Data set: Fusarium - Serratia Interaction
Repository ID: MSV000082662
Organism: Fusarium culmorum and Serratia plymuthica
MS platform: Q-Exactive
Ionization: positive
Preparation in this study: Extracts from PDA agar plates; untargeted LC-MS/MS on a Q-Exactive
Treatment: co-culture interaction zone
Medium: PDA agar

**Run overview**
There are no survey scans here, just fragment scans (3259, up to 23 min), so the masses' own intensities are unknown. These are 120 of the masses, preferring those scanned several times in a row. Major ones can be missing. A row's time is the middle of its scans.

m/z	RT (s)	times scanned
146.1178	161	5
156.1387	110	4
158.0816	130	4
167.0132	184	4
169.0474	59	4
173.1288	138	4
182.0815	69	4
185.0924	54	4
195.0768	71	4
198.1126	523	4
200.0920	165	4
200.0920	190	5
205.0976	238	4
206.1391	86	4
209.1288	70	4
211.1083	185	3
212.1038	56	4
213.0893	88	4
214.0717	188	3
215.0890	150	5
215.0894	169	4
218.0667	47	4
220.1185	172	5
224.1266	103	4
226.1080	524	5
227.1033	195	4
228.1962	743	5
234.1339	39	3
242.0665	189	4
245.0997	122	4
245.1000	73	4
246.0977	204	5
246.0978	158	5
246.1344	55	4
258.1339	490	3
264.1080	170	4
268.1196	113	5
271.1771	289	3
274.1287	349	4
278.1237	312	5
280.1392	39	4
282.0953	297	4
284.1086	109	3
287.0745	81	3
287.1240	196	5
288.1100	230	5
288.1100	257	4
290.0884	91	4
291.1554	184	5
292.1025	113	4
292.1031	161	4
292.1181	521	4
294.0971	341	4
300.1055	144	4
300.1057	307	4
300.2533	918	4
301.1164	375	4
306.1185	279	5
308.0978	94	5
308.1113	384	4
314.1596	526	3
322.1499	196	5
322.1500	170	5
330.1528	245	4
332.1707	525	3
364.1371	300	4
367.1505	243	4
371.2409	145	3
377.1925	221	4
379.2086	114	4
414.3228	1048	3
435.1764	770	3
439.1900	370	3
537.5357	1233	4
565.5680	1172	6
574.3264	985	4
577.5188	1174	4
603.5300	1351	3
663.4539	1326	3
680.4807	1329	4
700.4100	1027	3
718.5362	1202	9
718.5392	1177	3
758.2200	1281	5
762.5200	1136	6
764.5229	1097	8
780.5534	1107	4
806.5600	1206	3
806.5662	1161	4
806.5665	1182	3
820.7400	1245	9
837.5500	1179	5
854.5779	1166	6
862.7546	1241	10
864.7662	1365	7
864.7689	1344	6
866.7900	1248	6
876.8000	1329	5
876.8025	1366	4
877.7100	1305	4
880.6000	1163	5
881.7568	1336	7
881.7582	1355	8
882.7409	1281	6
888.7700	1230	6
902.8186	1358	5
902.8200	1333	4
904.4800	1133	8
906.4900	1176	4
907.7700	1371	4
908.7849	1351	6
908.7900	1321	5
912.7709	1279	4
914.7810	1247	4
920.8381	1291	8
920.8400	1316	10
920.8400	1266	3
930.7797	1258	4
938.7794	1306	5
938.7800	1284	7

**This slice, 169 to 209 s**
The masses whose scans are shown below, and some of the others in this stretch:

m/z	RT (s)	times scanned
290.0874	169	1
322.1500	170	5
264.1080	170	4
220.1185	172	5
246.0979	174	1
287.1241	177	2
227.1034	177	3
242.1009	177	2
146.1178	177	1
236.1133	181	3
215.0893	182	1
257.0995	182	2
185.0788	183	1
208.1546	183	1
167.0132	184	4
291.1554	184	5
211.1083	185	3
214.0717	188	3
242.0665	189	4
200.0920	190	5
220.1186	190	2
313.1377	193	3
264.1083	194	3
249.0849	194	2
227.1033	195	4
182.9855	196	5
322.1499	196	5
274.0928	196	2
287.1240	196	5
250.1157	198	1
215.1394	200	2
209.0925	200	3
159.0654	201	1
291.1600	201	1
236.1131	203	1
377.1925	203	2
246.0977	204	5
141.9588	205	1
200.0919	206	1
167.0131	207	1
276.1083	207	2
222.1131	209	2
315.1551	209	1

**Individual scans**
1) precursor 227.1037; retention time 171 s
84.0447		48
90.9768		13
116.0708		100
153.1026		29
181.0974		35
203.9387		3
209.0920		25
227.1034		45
C10H15N2O4+; most likely C10H14N2O4 as [M+H]+. No structure assigned. Class: Carboxylic acids and derivatives.
Peaks:
m/z 84.0447 C4H6NO+
m/z 116.0708 C5H10NO2+
m/z 153.1026 C8H13N2O+ (loss of C2H2O3)
m/z 181.0974 C9H13N2O2+ (loss of CH2O2)
m/z 209.0920 C10H13N2O3+ (loss of H2O)
m/z 227.1034 C10H15N2O4+ precursor
Candidates for C10H14N2O4 [M+H]+, with the chance of each:
PyroGlu-Pro, O=C1CCC(C(=O)N2CCCC2C(=O)O)N1, p=44%
CC1=NC(C(=O)N2CCCC2C(=O)O)CO1, p=5%
Cyclo(Pro-Glu), O=C(O)CCC1NC(=O)C2CCCN2C1=O, p=3%
other, p=48%

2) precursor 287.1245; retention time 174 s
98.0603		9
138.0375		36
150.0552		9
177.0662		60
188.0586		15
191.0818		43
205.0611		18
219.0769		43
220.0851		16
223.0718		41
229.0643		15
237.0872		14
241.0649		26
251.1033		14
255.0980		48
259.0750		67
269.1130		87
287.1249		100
C12H19N2O6+; most likely C12H18N2O6 as [M+H]+. No structure assigned.
Peaks:
m/z 98.0603 C5H8NO+
m/z 150.0552 C8H8NO2+
m/z 177.0662 C9H9N2O2+
m/z 188.0586 C10H8N2O2+•
m/z 191.0818 C10H11N2O2+
m/z 205.0611 C10H9N2O3+
m/z 219.0769 C11H11N2O3+
m/z 220.0851 C11H12N2O3+•
m/z 223.0718 C10H11N2O4+
m/z 237.0872 C11H13N2O4+
m/z 251.1033 C12H15N2O4+ (loss of 2 H2O)
m/z 255.0980 C11H15N2O5+ (loss of CH4O)
m/z 269.1130 C12H17N2O5+ (loss of H2O)
m/z 287.1249 C12H19N2O6+ precursor

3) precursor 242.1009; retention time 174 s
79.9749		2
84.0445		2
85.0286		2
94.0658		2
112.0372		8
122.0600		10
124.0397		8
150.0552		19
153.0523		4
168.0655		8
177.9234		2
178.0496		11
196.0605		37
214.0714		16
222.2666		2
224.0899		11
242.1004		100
Tentative composition C9H17NNaO5+.
Peaks:
m/z 84.0445 C4H6NO+
m/z 85.0286 C4H5O2+
m/z 94.0658 C6H8N+
m/z 112.0372 C3H7NNaO2+
m/z 122.0600 C7H8NO+
m/z 124.0397 C6H6NO2+
m/z 150.0552 C8H8NO2+
m/z 153.0523 C6H10NaO3+ (loss of C3H7NO2)
m/z 168.0655 C8H10NO3+
m/z 224.0899 C9H15NNaO4+ (loss of H2O)
m/z 242.1004 C9H17NNaO5+ precursor

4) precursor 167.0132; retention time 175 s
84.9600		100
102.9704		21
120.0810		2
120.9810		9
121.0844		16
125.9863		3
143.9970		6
Likely inorganic or metal-containing ion.

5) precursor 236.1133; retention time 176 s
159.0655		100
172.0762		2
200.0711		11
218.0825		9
Likely triacetin, CC(=O)OCC(COC(C)=O)OC(C)=O or a close isomer (C9H14O6, [M+NH4]+).
Peaks:
m/z 159.0655 C7H11O4+ (loss of C2H7NO2)
Candidates for C9H14O6 [M+NH4]+, with the chance of each:
triacetin, CC(=O)OCC(COC(C)=O)OC(C)=O, p=45%
other, p=55%

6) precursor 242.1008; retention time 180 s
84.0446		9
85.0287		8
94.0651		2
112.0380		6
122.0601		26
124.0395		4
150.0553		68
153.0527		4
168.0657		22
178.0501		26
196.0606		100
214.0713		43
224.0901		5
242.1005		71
Tentative composition C9H17NNaO5+.

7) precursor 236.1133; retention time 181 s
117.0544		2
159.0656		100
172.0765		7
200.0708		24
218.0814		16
Likely triacetin, CC(=O)OCC(COC(C)=O)OC(C)=O or a close isomer (C9H14O6, [M+NH4]+).
Peaks:
m/z 159.0656 C7H11O4+ (loss of C2H7NO2)
Candidates for C9H14O6 [M+NH4]+, with the chance of each:
triacetin, CC(=O)OCC(COC(C)=O)OC(C)=O, p=45%
other, p=55%

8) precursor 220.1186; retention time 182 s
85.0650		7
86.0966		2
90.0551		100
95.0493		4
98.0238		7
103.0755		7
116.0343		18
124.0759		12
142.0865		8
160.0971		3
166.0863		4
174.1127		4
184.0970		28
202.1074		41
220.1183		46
Neutral formula C9H17NO5 ([M+H]+); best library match pantothenic acid, SMILES CC(C)(CO)C(O)C(=O)NCCC(=O)O. Compound class: Organic oxygen compounds / Organooxygen compounds.
Peaks:
m/z 85.0650 C5H9O+
m/z 86.0966 C5H12N+
m/z 90.0551 C3H8NO2+
m/z 95.0493 C6H7O+
m/z 98.0238 C4H4NO2+
m/z 103.0755 C5H11O2+
m/z 116.0343 C4H6NO3+
m/z 124.0759 C7H10NO+
m/z 142.0865 C7H12NO2+ (loss of C2H6O3)
m/z 160.0971 C7H14NO3+ (loss of C2H4O2)
m/z 166.0863 C9H12NO2+ (loss of 3 H2O)
m/z 174.1127 C8H16NO3+ (loss of CH2O2)
m/z 184.0970 C9H14NO3+ (loss of 2 H2O)
m/z 202.1074 C9H16NO4+ (loss of H2O)
m/z 220.1183 C9H18NO5+ precursor

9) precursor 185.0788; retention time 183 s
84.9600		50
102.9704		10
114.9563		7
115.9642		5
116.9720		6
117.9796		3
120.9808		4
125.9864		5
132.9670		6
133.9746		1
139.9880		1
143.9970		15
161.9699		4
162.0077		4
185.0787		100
Likely inorganic or metal-containing ion.

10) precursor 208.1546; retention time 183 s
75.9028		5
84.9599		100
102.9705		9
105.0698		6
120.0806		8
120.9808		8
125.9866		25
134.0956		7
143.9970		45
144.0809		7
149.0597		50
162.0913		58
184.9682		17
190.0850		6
Tentative composition C9H22NO4+. The call may need more than this one scan. Much of the strong signal is not assigned to this ion.

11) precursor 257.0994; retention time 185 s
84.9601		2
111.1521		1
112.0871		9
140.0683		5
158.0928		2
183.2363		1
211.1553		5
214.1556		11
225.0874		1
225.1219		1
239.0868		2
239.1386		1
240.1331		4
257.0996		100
Tentative composition C10H18NaO6+. This ion alone may not settle the call.

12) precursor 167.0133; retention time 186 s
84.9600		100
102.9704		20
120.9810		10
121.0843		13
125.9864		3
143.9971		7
Likely inorganic or metal-containing ion.

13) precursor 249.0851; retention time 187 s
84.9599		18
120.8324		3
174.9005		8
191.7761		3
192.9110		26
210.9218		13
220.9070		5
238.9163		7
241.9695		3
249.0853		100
The ion is C10H14N2NaO4+. This ion alone may not settle the call.

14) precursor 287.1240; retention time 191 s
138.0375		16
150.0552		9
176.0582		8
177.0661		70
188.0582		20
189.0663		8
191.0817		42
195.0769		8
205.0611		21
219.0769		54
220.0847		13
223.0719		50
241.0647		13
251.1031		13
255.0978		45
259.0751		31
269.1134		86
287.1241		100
C12H19N2O6+; most likely C12H18N2O6 as [M+H]+. No structure assigned.
Peaks:
m/z 150.0552 C8H8NO2+
m/z 177.0661 C9H9N2O2+
m/z 188.0582 C10H8N2O2+•
m/z 189.0663 C10H9N2O2+
m/z 191.0817 C10H11N2O2+
m/z 195.0769 C9H11N2O3+ (loss of C3H8O3)
m/z 205.0611 C10H9N2O3+
m/z 219.0769 C11H11N2O3+
m/z 220.0847 C11H12N2O3+•
m/z 223.0719 C10H11N2O4+
m/z 251.1031 C12H15N2O4+ (loss of 2 H2O)
m/z 255.0978 C11H15N2O5+ (loss of CH4O)
m/z 269.1134 C12H17N2O5+ (loss of H2O)
m/z 287.1241 C12H19N2O6+ precursor

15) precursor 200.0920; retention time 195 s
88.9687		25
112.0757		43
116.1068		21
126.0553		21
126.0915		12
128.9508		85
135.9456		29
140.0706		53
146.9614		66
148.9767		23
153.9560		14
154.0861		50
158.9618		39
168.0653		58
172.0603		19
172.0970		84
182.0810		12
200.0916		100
The ion is C9H14NO4+.
Peaks:
m/z 112.0757 C6H10NO+ (loss of C3H4O3)
m/z 116.1068 C6H14NO+ (loss of C3O3)
m/z 126.0553 C6H8NO2+ (loss of C3H6O2)
m/z 126.0915 C7H12NO+ (loss of C2H2O3)
m/z 140.0706 C7H10NO2+ (loss of C2H4O2)
m/z 154.0861 C8H12NO2+ (loss of CH2O2)
m/z 168.0653 C8H10NO3+ (loss of CH4O)
m/z 172.0603 C7H10NO4+ (loss of C2H4)
m/z 172.0970 C8H14NO3+ (loss of CO)
m/z 182.0810 C9H12NO3+ (loss of H2O)
m/z 200.0916 C9H14NO4+ precursor

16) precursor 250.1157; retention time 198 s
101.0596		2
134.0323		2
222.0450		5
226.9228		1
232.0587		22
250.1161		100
Tentative composition C10H17N3NaO3+. This ion alone may not settle the call.

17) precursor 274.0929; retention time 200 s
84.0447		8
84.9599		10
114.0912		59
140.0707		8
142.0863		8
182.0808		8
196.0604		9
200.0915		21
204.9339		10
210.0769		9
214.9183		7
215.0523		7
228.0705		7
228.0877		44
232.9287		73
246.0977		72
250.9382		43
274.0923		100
The ion is C11H16NO7+. A better scan would help confirm this.
Peaks:
m/z 84.0447 C4H6NO+
m/z 114.0912 C6H12NO+
m/z 140.0707 C7H10NO2+
m/z 142.0863 C7H12NO2+
m/z 182.0808 C9H12NO3+ (loss of C2H4O4)
m/z 196.0604 C9H10NO4+ (loss of C2H6O3)
m/z 200.0915 C9H14NO4+ (loss of C2H2O3)
m/z 210.0769 C10H12NO4+ (loss of CH2O2 + H2O)
m/z 228.0877 C10H14NO5+ (loss of CH2O2)
m/z 246.0977 C10H16NO6+ (loss of CO)
m/z 274.0923 C11H16NO7+ precursor
Candidates for C11H17NO8 [M+H-H2O]+, with the chance of each:
COC(=O)CCC(NC(CCC(=O)O)C(=O)O)C(=O)O (in silico), p=10%
O=C(O)CCCC(NC(CCC(=O)O)C(=O)O)C(=O)O, p=7%
COC(=O)C(CCC(=O)O)NC(CCC(=O)O)C(=O)O (in silico), p=3%
other, p=80%

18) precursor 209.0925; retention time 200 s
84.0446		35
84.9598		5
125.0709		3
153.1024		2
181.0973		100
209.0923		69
The ion is C10H13N2O3+. A better scan would help confirm this.
Peaks:
m/z 84.0446 C4H6NO+
m/z 181.0973 C9H13N2O2+ (loss of CO)
m/z 209.0923 C10H13N2O3+ precursor

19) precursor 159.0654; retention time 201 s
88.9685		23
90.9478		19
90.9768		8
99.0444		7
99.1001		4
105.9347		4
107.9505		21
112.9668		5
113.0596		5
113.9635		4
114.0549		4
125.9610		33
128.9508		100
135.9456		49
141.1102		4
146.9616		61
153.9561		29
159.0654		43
Likely inorganic or metal-containing ion.

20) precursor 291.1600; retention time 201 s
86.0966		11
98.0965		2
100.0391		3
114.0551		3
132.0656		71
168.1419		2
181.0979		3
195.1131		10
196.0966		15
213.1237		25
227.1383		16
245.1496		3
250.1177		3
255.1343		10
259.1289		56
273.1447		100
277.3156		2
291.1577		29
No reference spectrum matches. No formula scored well. By mass alone: 86.0966 C5H12N+.

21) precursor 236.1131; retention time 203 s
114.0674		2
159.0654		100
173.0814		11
Tentatively triacetin, CC(=O)OCC(COC(C)=O)OC(C)=O (C9H14O6, [M+NH4]+).
Peaks:
m/z 159.0654 C7H11O4+ (loss of C2H7NO2)
m/z 173.0814 C8H13O4+ (loss of CH5NO2)
Candidates for C9H14O6 [M+NH4]+, with the chance of each:
triacetin, CC(=O)OCC(COC(C)=O)OC(C)=O, p=53%
other, p=47%

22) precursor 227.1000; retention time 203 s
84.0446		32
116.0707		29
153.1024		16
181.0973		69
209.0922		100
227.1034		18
C10H15N2O4+; most likely C10H14N2O4 as [M+H]+. No structure assigned. Class: Carboxylic acids and derivatives.
Peaks:
m/z 84.0446 C4H6NO+
m/z 116.0707 C5H10NO2+
m/z 153.1024 C8H13N2O+ (loss of C2H2O3)
m/z 181.0973 C9H13N2O2+ (loss of CH2O2)
m/z 209.0922 C10H13N2O3+ (loss of H2O)
m/z 227.1034 C10H15N2O4+ precursor

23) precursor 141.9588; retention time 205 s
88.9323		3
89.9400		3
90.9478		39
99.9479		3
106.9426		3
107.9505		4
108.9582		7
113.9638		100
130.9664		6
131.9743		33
Likely inorganic or metal-containing ion.

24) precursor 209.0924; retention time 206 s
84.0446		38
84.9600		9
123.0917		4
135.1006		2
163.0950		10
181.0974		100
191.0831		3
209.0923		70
Tentatively Cyclo(Pro-Glu), O=C(O)CCC1NC(=O)C2CCCN2C1=O or a related isomer (C10H14N2O4, [M+H-H2O]+). Class: Carboxylic acids and derivatives.
Peaks:
m/z 84.0446 C4H6NO+
m/z 123.0917 C7H11N2+ (loss of C3H2O3)
m/z 181.0974 C9H13N2O2+ (loss of CO)
m/z 209.0923 C10H13N2O3+ precursor

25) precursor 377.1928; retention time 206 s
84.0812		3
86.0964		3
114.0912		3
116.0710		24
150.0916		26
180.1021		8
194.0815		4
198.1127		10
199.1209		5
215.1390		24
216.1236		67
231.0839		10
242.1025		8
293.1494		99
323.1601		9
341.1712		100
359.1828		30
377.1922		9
C16H29N2O8+; most likely C16H28N2O8 as [M+H]+. No structure assigned.
Peaks:
m/z 116.0710 C5H10NO2+
m/z 150.0916 C9H12NO+
m/z 180.1021 C10H14NO2+
m/z 194.0815 C10H12NO3+
m/z 198.1127 C10H16NO3+
m/z 215.1390 C10H19N2O3+
m/z 216.1236 C10H18NO4+
m/z 231.0839 C5H15N2O8+
m/z 242.1025 C11H16NO5+
m/z 293.1494 C15H21N2O4+
m/z 323.1601 C16H23N2O5+ (loss of 3 H2O)
m/z 341.1712 C16H25N2O6+ (loss of 2 H2O)
m/z 359.1828 C16H27N2O7+ (loss of H2O)
m/z 377.1922 C16H29N2O8+ precursor
Candidates for C16H28N2O8 [M+H]+, with the chance of each:
CC(C)C(NCC(=O)C(O)C(O)C(O)CO)C(=O)N1CCCC1C(=O)O (in silico), p=9%
CC(C)C(NCC1(O)OC(CO)C(O)C1O)C(=O)N1CCCC1C(=O)O (in silico), p=5%
other, p=86%

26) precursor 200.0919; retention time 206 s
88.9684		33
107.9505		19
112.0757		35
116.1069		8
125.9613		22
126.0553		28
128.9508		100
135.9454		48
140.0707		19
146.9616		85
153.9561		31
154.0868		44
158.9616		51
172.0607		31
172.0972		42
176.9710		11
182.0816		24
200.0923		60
Tentative composition C9H14NO4+. Much of the strong signal is not assigned to this ion.

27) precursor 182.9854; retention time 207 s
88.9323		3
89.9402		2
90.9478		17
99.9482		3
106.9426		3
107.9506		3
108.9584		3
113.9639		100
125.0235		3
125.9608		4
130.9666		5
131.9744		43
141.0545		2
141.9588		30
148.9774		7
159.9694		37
Likely inorganic or metal-containing ion.

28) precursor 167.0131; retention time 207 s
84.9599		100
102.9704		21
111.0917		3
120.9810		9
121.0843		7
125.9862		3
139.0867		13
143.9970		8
Likely inorganic or metal-containing ion.

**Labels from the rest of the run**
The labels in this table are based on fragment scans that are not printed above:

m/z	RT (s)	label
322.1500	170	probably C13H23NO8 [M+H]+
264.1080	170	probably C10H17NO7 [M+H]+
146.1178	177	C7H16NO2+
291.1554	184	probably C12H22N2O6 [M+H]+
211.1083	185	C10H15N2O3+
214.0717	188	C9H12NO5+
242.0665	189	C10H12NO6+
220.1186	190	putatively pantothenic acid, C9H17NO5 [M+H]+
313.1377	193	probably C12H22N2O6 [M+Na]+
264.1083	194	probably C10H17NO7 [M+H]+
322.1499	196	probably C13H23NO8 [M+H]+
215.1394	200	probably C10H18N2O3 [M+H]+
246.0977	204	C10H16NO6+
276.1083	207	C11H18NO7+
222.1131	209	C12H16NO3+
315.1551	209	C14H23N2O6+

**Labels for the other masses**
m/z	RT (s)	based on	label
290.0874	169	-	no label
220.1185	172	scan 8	putatively pantothenic acid, C9H17NO5 [M+H]+
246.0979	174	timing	probably [M+H-H2O]+ of the molecule that gives 264.1080 (C10H17NO7)
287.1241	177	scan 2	probably C12H18N2O6 [M+H]+
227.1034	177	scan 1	probably C10H14N2O4 [M+H]+
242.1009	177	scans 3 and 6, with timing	probably [M+Na]+ of the molecule that gives 220.1185 (putatively pantothenic acid)
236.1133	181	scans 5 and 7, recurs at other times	likely triacetin or an isomer, C9H14O6 [M+NH4]+ (perhaps background, or a peak's tail)
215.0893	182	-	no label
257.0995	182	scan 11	tentatively C10H18NaO6+
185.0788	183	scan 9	probably an inorganic or metal-containing ion
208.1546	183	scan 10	tentatively C9H22NO4+ (the spectrum may be mixed)
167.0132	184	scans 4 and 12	probably an inorganic or metal-containing ion
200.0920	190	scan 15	C9H14NO4+
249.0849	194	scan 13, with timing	probably [M+Na]+ of the molecule that gives 227.1033 (C10H14N2O4)
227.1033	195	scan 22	probably C10H14N2O4 [M+H]+
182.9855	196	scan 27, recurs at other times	probably an inorganic or metal-containing ion (perhaps background, or a peak's tail)
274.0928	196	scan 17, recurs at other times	probably C11H16NO7+ (perhaps background, or a peak's tail)
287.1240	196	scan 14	probably C12H18N2O6 [M+H]+
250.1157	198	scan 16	tentatively C10H17N3NaO3+
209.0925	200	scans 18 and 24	tentatively Cyclo(Pro-Glu) or an isomer, C10H14N2O4 [M+H-H2O]+
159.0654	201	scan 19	probably an inorganic or metal-containing ion
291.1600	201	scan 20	no label
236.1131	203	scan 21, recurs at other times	tentatively triacetin, C9H14O6 [M+NH4]+ (perhaps background, or a peak's tail)
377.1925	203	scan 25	probably C16H28N2O8 [M+H]+
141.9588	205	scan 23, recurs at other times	probably an inorganic or metal-containing ion (perhaps background, or a peak's tail)
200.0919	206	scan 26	tentatively C9H14NO4+ (the spectrum may be mixed)
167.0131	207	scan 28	probably an inorganic or metal-containing ion

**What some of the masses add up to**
- At 170 s, 2 masses probably come from one molecule, C10H17NO7: 264.1080 [M+H]+ and 246.0979 [M+H-H2O]+.
- At 172 s, 2 masses probably come from one molecule, putatively pantothenic acid (C9H17NO5): 220.1185 [M+H]+ and 242.1009 [M+Na]+.
- At 195 s, 2 masses probably come from one molecule, C10H14N2O4: 227.1033 [M+H]+ and 249.0849 [M+Na]+.